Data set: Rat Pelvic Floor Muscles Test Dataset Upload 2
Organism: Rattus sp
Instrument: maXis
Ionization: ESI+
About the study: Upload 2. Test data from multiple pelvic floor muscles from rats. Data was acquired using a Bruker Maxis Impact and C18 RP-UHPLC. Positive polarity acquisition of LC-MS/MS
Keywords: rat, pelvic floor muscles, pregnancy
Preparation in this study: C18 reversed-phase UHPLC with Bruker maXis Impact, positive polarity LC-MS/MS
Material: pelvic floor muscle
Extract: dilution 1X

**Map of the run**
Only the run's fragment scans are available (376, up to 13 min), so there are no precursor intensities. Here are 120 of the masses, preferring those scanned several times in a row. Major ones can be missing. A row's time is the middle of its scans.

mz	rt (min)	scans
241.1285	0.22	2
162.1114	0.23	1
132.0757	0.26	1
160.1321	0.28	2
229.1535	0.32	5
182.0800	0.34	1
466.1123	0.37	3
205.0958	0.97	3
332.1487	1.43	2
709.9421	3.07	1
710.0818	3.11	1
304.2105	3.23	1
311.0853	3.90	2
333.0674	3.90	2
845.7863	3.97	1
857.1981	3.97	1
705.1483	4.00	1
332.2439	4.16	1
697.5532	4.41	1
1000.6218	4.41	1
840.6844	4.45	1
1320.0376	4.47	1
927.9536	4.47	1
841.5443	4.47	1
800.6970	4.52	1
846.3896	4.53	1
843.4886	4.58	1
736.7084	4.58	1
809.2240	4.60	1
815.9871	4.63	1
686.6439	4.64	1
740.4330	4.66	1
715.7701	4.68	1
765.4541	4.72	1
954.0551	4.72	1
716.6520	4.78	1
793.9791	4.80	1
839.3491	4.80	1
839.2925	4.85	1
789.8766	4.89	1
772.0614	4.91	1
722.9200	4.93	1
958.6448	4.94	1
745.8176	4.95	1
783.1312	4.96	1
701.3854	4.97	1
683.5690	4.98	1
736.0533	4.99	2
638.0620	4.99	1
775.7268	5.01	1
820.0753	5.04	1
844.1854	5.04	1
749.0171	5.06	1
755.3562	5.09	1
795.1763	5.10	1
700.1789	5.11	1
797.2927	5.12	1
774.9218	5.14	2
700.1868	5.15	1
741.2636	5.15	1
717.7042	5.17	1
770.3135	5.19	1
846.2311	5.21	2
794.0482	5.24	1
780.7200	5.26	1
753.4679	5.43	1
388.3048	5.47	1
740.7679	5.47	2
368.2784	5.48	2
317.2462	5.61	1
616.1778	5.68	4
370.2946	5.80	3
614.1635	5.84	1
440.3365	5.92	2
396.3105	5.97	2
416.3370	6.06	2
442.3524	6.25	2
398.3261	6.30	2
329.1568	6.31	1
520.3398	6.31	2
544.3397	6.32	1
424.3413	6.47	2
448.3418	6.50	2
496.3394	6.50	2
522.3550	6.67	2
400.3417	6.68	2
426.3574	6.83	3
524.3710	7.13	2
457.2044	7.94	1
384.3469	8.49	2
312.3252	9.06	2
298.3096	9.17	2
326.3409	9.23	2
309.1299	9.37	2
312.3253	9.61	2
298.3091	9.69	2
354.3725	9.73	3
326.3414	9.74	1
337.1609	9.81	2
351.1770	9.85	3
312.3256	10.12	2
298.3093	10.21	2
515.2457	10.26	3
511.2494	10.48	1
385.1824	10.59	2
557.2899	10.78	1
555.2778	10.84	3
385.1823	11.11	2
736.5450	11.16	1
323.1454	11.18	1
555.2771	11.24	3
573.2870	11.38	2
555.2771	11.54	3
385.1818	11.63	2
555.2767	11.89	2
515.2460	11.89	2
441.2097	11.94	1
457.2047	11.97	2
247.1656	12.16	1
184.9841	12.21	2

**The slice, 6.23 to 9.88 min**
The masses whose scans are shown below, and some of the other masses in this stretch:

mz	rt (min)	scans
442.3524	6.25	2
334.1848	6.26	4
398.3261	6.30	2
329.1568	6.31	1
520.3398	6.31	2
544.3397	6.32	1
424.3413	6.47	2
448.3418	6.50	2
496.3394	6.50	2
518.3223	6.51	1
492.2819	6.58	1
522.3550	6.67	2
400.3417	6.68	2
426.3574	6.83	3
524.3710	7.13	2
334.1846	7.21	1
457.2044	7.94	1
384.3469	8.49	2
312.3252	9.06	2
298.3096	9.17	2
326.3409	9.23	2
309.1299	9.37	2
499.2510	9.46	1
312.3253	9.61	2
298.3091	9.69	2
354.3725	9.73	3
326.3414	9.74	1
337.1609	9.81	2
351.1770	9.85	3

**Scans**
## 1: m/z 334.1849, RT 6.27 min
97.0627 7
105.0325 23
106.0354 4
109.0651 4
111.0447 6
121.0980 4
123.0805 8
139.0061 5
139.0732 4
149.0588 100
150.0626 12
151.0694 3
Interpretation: Low-mass fragments fit 123.0805 C8H11O+. Formula: undetermined. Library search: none.

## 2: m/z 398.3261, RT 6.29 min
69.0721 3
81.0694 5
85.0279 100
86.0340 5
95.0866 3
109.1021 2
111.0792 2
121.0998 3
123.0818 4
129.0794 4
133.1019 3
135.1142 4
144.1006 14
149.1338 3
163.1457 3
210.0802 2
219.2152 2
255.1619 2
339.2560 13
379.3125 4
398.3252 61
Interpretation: The ion is C23H44NO4+. Class: Fatty Acyls. A better scan would help confirm this.
Fragment ions:
  81.0694: C6H9+
  85.0279: C4H5O2+
  144.1006: C7H14NO2+
  398.3252: C23H44NO4+ precursor

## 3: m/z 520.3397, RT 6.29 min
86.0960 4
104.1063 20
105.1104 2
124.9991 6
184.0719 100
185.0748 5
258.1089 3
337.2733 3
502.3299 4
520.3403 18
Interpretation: C26H51NO7P+; most likely C26H50NO7P as [M+H]+. No structure assigned.
Fragment ions:
  104.1063: C5H14NO+
  124.9991: C2H6O4P+
  184.0719: C5H15NO4P+
  520.3403: C26H51NO7P+ precursor

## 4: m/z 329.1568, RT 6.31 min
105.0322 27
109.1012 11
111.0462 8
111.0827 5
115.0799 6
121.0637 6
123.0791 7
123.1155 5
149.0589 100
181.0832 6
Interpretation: Tentative formulas, best first: C16H25O7+ 0.75. Top candidate: [M+H]+ of C16H24O7. Under C16H25O7+: fragments: 149.0589 C9H9O2+, 123.1155 C9H15+, 123.0791 C8H11O+, 121.0637 C8H9O+, 109.1012 C8H13+, 105.0322 C7H5O+. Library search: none.

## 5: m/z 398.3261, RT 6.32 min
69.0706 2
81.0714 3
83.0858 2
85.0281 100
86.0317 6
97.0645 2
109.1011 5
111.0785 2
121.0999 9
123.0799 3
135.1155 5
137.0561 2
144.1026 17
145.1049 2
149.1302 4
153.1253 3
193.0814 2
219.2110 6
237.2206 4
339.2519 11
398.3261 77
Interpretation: Best ion formula, uncertain: C23H44NO4+.
Fragment ions:
  85.0281: C4H5O2+
  109.1011: C8H13+
  121.0999: C9H13+
  135.1155: C10H15+
  237.2206: C16H29O+ loss of C7H15NO3
  339.2519: C20H35O4+ loss of C3H9N
  398.3261: C23H44NO4+ precursor

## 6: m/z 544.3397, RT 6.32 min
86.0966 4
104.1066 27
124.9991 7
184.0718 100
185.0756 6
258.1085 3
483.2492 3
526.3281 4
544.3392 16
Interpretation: Likely the lipid LPC 20:4 (C28H50NO7P, [M+H]+).
Fragment ions:
  104.1066: C5H14NO+
  124.9991: C2H6O4P+
  184.0718: C5H15NO4P+
  544.3392: C28H51NO7P+ precursor

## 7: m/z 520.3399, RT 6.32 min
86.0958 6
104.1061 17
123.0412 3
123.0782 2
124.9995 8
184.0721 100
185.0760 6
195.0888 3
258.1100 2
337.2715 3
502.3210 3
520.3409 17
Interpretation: C26H51NO7P+; most likely C26H50NO7P as [M+H]+. No structure assigned. Class: Glycerophospholipids.
Fragment ions:
  86.0958: C5H12N+
  104.1061: C5H14NO+
  124.9995: C2H6O4P+
  184.0721: C5H15NO4P+
  520.3409: C26H51NO7P+ precursor

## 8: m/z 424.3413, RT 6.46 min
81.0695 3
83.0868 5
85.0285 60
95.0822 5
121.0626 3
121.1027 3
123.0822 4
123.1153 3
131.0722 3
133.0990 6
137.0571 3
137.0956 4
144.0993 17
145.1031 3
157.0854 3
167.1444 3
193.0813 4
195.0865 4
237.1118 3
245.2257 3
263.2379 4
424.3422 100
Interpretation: The ion is C25H46NO4+. Class: Fatty Acyls. A better scan would help confirm this.
Fragment ions:
  81.0695: C6H9+
  85.0285: C4H5O2+
  123.1153: C9H15+
  137.0956: C9H13O+
  157.0854: C8H13O3+
  245.2257: C18H29+ loss of C7H17NO4
  424.3422: C25H46NO4+ precursor

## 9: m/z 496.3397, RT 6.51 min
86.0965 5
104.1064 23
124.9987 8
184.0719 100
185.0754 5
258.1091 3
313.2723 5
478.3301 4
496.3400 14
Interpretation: Lipid LPC 16:0 (C24H50NO7P, [M+H]+), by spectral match. Class: lysophosphatidylcholine.
Fragment ions:
  86.0965: C5H12N+
  104.1064: C5H14NO+
  124.9987: C2H6O4P+
  184.0719: C5H15NO4P+
  258.1091: C8H21NO6P+
  313.2723: C19H37O3+ loss of C5H14NO4P
  496.3400: C24H51NO7P+ precursor

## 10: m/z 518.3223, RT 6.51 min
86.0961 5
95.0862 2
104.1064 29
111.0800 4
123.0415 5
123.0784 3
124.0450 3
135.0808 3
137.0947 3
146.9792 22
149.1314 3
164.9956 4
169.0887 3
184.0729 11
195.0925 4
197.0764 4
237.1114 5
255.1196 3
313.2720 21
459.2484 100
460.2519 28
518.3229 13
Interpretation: Comes out with scan 9, and together they fit one molecule, C24H50NO7P, as [M+H]+ there and [M+Na]+ here. The ion is then C24H50NNaO7P+.

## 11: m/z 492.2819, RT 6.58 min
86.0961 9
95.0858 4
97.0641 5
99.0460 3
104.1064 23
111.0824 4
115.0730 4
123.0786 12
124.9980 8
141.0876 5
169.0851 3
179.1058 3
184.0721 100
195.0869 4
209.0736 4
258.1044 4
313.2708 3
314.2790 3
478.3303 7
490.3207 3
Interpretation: Low-mass fragments fit 104.1064 C5H14NO+, 86.0961 C5H12N+. Often a marker: 104.1064 (choline); isomers are possible. Formula: undetermined. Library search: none.

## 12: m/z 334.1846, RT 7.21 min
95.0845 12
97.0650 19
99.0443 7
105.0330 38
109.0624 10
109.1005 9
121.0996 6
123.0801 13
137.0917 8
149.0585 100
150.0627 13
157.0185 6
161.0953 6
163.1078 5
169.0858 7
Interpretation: Low-mass fragments fit 123.0801 C8H11O+, 121.0996 C9H13+, 109.1005 C8H13+, 97.0650 C6H9O+, 95.0845 C7H11+. Formula: undetermined. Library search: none.

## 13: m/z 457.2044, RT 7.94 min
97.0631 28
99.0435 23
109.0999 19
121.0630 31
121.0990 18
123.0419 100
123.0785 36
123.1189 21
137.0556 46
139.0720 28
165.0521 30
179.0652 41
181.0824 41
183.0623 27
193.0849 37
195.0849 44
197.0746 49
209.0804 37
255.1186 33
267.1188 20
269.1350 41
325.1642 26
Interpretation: Neutral losses: C5H8O4 to 325.1642. Low-mass fragments fit 109.0999 C8H13+, 99.0435 C5H7O2+. Formula: undetermined. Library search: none.

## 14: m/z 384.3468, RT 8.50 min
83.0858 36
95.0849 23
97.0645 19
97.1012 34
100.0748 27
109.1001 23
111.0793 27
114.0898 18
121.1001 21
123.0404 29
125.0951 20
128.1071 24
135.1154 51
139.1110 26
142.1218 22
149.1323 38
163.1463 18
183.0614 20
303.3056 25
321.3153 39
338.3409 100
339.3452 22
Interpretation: Best ion formula, uncertain: C23H46NO3+.
Fragment ions:
  83.0858: C6H11+
  95.0849: C7H11+
  97.0645: C6H9O+
  97.1012: C7H13+
  100.0748: C5H10NO+
  109.1001: C8H13+
  111.0793: C7H11O+
  114.0898: C6H12NO+
  121.1001: C9H13+
  125.0951: C8H13O+
  128.1071: C7H14NO+
  135.1154: C10H15+
  139.1110: C9H15O+
  142.1218: C8H16NO+
  149.1323: C11H17+
  163.1463: C12H19+
  338.3409: C22H44NO+ loss of CH2O2

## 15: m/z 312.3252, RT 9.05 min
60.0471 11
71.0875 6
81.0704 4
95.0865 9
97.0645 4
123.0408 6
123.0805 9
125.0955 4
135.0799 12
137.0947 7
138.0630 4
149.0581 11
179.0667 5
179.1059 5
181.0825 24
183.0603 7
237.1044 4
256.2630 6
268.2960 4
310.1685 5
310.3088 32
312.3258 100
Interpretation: C20H42NO+; most likely C20H41NO as [M+H]+. No structure assigned.

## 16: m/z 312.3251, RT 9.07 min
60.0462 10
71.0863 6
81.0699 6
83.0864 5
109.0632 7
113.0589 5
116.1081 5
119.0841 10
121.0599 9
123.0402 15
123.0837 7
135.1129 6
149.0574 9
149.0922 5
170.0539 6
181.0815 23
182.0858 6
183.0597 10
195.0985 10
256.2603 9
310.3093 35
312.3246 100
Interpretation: Best ion formula, uncertain: C20H42NO+. A better scan would help confirm this.

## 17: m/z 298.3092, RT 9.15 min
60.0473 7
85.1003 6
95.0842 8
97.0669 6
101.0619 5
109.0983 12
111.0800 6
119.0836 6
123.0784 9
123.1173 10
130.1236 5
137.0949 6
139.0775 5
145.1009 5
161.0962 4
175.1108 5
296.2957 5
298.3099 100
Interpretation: Best ion formula, uncertain: C19H40NO+. A better scan would help confirm this.

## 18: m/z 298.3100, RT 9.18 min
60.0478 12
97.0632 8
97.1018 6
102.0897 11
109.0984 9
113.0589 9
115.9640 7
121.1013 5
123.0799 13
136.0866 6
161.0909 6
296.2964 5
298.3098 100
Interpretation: Best ion formula, uncertain: C19H40NO+. A better scan would help confirm this.

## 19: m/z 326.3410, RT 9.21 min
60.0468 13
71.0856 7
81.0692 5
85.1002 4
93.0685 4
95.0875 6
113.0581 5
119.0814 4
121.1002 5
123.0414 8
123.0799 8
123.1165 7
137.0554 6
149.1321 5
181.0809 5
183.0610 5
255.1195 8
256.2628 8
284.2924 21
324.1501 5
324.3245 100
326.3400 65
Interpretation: Best ion formula, uncertain: C21H44NO+.

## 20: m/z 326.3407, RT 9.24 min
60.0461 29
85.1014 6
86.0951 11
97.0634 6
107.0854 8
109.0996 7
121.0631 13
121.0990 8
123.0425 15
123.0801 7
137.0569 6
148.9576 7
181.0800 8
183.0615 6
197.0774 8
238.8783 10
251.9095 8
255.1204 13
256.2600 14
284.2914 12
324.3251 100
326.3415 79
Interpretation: C21H44NO+; most likely C21H43NO as [M+H]+. No structure assigned.

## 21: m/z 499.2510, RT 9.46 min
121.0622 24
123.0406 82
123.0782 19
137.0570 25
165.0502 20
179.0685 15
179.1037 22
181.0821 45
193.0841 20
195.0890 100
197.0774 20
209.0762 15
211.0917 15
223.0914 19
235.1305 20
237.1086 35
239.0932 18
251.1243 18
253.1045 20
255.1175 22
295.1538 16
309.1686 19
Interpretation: Best ion formula, uncertain: C23H40NaO10+.
Fragment ions:
  121.0622: C6H10NaO+
  123.0406: C5H8NaO2+
  137.0570: C6H10NaO2+
  165.0502: C7H10NaO3+
  179.0685: C10H11O3+
  179.1037: C9H16NaO2+
  181.0821: C8H14NaO3+
  193.0841: C11H13O3+
  197.0774: C8H14NaO4+
  209.0762: C9H14NaO4+
  211.0917: C9H16NaO4+
  223.0914: C10H16NaO4+
  235.1305: C14H19O3+
  237.1086: C11H18NaO4+
  251.1243: C12H20NaO4+
  253.1045: C13H17O5+
  255.1175: C11H20NaO5+
  309.1686: C17H25O5+

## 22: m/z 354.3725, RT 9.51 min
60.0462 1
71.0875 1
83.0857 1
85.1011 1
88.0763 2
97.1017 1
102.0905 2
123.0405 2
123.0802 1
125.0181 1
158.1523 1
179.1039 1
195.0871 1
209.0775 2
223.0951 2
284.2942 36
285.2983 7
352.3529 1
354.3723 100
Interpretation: [M+H]+ of C23H47NO; a weak lead is amylamine-C18:0, CCCCCCCCCCCCCCCCCC(=O)NCCCCC or something close to it. A better scan would help confirm this.
Fragment ions:
  102.0905: C5H12NO+
  284.2942: C18H38NO+ loss of C5H10
  354.3723: C23H48NO+ precursor

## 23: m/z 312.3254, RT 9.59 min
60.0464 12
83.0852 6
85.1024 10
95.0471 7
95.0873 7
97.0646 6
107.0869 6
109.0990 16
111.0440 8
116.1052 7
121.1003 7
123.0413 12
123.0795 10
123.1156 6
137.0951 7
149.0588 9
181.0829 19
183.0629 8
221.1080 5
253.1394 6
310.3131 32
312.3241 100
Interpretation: Low-mass fragments fit 111.0440 C6H7O2+, 97.0646 C6H9O+, 83.0852 C6H11+. Formula: undetermined. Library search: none.

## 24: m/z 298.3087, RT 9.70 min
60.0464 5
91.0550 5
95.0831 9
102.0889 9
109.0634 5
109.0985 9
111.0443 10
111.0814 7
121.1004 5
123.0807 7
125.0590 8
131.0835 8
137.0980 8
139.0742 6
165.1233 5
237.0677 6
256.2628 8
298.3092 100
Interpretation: Best ion formula, uncertain: C19H40NO+.

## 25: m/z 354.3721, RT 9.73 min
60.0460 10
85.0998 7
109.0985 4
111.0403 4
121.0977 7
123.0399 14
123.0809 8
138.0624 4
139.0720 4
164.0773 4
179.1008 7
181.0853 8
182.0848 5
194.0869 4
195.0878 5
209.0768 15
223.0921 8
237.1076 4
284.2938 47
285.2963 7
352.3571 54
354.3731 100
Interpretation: The ion is C23H48NO+. A better scan would help confirm this.

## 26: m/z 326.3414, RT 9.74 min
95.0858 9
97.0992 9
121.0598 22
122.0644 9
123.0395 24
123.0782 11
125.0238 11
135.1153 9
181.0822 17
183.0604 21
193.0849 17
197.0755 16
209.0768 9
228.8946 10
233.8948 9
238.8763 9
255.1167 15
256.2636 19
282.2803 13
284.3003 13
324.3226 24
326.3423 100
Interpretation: Low-mass fragments fit 95.0858 C7H11+. Formula: undetermined. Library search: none.

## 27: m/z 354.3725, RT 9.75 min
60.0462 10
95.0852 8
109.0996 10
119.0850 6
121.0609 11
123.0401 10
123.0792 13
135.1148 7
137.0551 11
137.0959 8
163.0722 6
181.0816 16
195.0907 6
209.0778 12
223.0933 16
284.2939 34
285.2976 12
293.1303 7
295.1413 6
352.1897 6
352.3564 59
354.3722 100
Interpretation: Best ion formula, uncertain: C23H48NO+.

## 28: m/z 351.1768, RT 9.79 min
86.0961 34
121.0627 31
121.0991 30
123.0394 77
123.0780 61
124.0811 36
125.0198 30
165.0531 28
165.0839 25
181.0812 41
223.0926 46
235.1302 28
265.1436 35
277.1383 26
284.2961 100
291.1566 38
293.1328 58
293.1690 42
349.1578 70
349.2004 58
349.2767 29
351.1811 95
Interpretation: Neutral losses: C2H4O2 to 291.1566. Low-mass fragments fit 86.0961 C5H12N+. Often a marker: 86.0961 (leucine or isoleucine immonium); isomers are possible. Formula: undetermined. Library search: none.

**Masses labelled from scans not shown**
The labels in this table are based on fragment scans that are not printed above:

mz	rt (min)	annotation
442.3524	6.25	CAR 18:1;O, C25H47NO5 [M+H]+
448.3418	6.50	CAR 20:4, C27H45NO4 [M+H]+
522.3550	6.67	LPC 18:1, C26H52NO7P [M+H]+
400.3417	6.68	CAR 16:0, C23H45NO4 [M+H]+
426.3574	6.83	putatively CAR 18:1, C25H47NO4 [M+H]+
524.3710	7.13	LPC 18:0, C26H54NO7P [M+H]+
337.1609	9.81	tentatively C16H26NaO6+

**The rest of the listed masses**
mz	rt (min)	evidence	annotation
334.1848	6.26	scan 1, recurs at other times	unknown (perhaps background, or a peak's tail)
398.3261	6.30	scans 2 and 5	probably C23H44NO4+
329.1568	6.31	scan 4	unknown
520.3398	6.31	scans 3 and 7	probably C26H50NO7P [M+H]+
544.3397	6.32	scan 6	likely LPC 20:4, C28H50NO7P [M+H]+
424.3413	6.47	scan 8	probably C25H46NO4+
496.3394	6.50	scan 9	putatively LPC 16:0, C24H50NO7P [M+H]+
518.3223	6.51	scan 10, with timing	probably [M+Na]+ of the molecule that gives 496.3394 (putatively LPC 16:0)
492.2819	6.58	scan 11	unknown
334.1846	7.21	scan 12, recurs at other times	unknown (perhaps background, or a peak's tail)
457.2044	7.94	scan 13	unknown
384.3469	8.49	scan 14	tentatively C23H46NO3+
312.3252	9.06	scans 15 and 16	probably C20H41NO [M+H]+
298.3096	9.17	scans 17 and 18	tentatively C19H40NO+
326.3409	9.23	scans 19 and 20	probably C21H43NO [M+H]+
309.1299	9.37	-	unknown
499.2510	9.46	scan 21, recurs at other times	tentatively C23H40NaO10+ (perhaps background, or a peak's tail)
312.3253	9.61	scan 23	unknown
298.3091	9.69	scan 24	tentatively C19H40NO+
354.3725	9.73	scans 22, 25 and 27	tentatively amylamine-C18:0 or an isomer, C23H47NO [M+H]+
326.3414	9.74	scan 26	unknown
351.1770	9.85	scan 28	unknown

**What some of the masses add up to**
- At 6.50 min, 2 masses probably come from one molecule, putatively LPC 16:0 (C24H50NO7P): 496.3394 [M+H]+ and 518.3223 [M+Na]+.